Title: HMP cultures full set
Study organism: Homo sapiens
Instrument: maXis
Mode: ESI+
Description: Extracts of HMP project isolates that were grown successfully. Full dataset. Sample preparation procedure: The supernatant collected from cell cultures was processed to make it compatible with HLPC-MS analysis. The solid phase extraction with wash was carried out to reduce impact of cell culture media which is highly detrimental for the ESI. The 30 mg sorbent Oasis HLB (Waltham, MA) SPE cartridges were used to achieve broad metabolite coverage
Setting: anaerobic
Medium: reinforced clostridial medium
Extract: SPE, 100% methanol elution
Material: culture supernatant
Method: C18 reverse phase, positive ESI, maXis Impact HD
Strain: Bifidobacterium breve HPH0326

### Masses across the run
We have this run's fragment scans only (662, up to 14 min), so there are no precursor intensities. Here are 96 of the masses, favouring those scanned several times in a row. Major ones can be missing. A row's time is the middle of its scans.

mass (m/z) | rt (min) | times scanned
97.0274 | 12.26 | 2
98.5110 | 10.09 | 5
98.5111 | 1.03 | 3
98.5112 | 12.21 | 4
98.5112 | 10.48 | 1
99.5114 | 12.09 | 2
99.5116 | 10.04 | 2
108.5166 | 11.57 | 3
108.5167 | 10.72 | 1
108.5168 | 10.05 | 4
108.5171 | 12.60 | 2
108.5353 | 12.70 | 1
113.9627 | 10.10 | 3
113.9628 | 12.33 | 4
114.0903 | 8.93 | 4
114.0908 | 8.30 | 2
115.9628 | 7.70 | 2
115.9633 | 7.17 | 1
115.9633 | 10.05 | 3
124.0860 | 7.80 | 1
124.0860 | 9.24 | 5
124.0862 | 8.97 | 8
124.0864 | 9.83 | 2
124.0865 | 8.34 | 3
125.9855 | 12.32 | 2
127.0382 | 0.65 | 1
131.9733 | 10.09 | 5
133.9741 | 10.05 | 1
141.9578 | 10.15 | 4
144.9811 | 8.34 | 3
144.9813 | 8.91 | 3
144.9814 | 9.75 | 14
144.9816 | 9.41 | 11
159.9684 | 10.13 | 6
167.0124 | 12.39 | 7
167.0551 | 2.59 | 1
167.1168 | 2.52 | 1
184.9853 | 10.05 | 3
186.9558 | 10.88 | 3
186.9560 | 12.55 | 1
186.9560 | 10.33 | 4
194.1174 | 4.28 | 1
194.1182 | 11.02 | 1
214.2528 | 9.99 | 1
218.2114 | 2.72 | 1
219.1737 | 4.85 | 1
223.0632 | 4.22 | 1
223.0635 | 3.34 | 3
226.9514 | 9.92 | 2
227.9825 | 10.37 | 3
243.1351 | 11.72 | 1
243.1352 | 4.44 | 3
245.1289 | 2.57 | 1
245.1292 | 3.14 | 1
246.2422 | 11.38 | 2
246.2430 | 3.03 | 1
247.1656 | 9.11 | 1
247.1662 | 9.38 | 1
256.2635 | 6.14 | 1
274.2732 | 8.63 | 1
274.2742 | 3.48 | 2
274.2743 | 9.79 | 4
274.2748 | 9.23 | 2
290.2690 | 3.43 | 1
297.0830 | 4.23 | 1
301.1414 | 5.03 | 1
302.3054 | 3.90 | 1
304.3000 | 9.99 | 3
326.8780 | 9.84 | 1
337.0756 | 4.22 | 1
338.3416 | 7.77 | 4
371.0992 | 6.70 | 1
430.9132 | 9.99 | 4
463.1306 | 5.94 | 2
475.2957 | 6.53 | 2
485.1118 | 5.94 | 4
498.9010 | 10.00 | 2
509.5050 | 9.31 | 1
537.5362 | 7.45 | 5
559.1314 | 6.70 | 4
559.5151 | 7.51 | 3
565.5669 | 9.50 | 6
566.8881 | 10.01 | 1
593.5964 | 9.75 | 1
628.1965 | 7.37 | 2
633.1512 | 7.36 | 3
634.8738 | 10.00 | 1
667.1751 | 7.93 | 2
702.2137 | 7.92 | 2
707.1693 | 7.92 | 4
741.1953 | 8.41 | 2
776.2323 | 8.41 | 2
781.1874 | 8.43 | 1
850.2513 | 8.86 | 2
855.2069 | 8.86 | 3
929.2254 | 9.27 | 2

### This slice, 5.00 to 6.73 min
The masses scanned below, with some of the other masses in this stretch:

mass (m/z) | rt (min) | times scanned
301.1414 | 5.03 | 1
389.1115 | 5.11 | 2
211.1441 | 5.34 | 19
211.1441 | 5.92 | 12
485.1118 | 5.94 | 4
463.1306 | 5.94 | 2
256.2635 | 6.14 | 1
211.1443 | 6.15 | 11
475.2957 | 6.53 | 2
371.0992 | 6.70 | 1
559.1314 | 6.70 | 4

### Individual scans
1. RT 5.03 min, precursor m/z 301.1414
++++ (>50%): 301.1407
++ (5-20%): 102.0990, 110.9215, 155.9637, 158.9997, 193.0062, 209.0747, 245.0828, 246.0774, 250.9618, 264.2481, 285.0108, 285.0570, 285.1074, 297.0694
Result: Tentative composition C16H22NaO4+. A better scan would help confirm this. Much of the strong signal is not assigned to this ion.

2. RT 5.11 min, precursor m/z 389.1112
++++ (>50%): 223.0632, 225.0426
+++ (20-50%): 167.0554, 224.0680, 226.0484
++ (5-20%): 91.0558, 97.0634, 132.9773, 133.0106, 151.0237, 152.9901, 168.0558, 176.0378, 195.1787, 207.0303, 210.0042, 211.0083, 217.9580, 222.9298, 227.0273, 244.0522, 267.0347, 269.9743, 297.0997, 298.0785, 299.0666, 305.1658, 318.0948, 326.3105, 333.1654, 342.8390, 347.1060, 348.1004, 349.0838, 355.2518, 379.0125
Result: Likely siloxane background ion.

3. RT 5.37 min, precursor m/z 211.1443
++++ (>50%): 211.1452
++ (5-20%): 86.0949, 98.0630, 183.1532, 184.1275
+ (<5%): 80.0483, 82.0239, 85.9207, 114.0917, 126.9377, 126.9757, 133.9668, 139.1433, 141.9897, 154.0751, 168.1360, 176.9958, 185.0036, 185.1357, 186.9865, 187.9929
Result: Likely formula C11H18N2O2 ([M+H]+, ion C11H19N2O2+).

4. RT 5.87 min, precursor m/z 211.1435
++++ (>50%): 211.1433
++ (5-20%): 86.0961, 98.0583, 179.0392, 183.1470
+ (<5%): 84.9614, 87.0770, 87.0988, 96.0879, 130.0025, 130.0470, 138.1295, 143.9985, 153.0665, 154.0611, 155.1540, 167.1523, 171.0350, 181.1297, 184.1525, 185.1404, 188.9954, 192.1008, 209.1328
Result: Ion formula C11H19N2O2+; adduct and structure open.

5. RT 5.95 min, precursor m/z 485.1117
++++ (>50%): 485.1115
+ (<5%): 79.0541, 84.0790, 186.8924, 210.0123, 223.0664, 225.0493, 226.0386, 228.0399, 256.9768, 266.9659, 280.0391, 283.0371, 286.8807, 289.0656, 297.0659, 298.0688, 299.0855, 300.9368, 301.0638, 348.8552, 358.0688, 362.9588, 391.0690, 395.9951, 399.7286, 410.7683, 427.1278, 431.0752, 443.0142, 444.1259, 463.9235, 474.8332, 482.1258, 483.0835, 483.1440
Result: Tentative composition C23H21F3N2NaO3S+. Another ion of the same compound would help confirm this.

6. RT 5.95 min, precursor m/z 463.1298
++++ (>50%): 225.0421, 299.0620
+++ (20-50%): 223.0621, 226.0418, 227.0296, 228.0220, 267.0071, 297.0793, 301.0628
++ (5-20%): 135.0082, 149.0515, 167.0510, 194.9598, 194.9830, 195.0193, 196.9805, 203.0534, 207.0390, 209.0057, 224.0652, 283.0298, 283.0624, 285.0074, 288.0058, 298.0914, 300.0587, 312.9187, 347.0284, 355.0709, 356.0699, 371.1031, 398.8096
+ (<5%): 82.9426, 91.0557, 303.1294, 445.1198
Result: Likely siloxane background ion.

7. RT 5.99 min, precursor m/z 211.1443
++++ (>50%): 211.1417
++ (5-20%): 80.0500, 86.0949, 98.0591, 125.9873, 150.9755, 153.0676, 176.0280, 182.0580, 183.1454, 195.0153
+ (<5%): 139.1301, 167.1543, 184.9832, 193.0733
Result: Tentative composition C11H19N2O2+.

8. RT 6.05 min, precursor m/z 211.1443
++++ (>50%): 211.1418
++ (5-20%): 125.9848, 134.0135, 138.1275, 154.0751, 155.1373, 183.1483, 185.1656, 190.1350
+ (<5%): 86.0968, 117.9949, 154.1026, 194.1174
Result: [M+H]+ of C11H18N2O2; a weak lead is Cyclo(proline-leucine), CC(C)CC1NC(=O)C2CCCN2C1=O or something close to it.

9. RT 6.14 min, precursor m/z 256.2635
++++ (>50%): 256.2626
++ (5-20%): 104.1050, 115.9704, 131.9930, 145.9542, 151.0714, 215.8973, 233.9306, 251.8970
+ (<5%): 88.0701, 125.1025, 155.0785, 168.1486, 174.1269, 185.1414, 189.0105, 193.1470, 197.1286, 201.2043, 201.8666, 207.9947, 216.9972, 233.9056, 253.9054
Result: Tentative composition C16H34NO+. A better scan would help confirm this.

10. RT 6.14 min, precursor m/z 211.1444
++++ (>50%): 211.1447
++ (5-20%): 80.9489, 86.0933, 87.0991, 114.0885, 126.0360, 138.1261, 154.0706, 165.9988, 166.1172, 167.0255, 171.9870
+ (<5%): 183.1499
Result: Ion formula C11H19N2O2+; adduct and structure open.

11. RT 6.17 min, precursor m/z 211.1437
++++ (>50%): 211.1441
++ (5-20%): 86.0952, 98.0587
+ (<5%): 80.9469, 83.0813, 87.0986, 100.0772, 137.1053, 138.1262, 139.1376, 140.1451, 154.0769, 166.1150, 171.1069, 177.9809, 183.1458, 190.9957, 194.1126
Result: [M+H]+ of C11H18N2O2; a weak lead is Cyclo(proline-leucine), CC(C)CC1NC(=O)C2CCCN2C1=O or something close to it.

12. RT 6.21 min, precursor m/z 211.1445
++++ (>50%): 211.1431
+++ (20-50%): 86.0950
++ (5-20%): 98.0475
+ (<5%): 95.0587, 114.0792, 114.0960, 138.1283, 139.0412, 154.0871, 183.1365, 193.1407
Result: Likely Cyclo(proline-leucine), CC(C)CC1NC(=O)C2CCCN2C1=O or a close isomer (C11H18N2O2, [M+H]+). Class: Carboxylic acids and derivatives.
Peaks: 86.0950: C5H12N+; 138.1283: C9H16N+ loss of C2H3NO2; 211.1431: C11H19N2O2+ precursor

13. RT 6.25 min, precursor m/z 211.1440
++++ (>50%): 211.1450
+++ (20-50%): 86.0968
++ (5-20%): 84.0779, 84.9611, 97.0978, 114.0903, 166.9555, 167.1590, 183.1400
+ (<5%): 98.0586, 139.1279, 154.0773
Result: Likely formula C11H18N2O2 ([M+H]+, ion C11H19N2O2+).

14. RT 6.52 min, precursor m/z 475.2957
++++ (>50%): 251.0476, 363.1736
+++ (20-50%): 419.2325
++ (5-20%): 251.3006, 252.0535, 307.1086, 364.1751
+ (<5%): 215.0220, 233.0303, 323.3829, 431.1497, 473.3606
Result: Likely formula C28H43O4P ([M+H]+, ion C28H44O4P+). Class: Organic phosphoric acids and derivatives.
Peaks: 307.1086: C16H20O4P+; 363.1736: C20H28O4P+; 419.2325: C24H36O4P+ loss of C4H8

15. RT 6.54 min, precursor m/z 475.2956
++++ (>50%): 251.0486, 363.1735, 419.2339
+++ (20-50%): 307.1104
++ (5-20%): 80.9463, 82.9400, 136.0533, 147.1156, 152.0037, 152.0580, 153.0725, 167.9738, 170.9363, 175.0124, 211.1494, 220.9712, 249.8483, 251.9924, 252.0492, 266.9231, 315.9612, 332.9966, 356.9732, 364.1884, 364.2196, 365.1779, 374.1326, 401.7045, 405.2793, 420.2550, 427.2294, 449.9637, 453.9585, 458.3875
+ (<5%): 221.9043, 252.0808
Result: Tentatively bis(2,4-ditert-butylphenyl) hydrogen phosphate, CC(C)(C)c1ccc(OP(=O)(O)Oc2ccc(C(C)(C)C)cc2C(C)(C)C)c(C(C)(C)C)c1 (C28H43O4P, [M+H]+). A better scan would help confirm this.
Ranked candidates for C28H43O4P [M+H]+: bis(2,4-ditert-butylphenyl) hydrogen phosphate, CC(C)(C)c1ccc(OP(=O)(O)Oc2ccc(C(C)(C)C)cc2C(C)(C)C)c(C(C)(C)C)c1, p=53%; bis(3,5-ditert-butylphenyl) hydrogen phosphate, CC(C)(C)c1cc(OP(=O)(O)Oc2cc(C(C)(C)C)cc(C(C)(C)C)c2)cc(C(C)(C)C)c1, p=3%; something else, p=44%
Peaks: 147.1156: C11H15+; 307.1104: C16H20O4P+; 363.1735: C20H28O4P+; 419.2339: C24H36O4P+ loss of C4H8

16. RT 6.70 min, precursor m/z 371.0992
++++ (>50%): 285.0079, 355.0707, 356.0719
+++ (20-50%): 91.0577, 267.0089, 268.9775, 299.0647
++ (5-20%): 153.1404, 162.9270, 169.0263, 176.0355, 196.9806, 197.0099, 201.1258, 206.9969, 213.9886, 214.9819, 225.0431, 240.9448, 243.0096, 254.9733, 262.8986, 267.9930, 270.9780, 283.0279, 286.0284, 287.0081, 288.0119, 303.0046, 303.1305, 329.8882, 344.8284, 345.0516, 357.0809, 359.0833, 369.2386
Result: Likely siloxane background ion. A better scan would help confirm this.

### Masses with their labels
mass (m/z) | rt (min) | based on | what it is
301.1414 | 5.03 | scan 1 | tentatively C16H22NaO4+ (the spectrum may be mixed)
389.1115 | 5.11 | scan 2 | probably a siloxane background ion
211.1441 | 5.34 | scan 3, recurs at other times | probably C11H18N2O2 [M+H]+ (perhaps background, or a peak's tail)
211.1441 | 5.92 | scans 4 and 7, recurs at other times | probably C11H19N2O2+ (perhaps background, or a peak's tail)
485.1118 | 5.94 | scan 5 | tentatively C23H21F3N2NaO3S+
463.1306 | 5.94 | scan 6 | probably a siloxane background ion
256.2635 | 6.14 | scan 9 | tentatively C16H34NO+
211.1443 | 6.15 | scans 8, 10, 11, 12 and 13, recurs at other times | likely Cyclo(proline-leucine) or an isomer, C11H18N2O2 [M+H]+ (perhaps background, or a peak's tail)
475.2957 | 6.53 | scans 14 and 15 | tentatively bis(2,4-ditert-butylphenyl) hydrogen phosphate, C28H43O4P [M+H]+, usually a lab contaminant
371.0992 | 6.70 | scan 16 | probably a siloxane background ion
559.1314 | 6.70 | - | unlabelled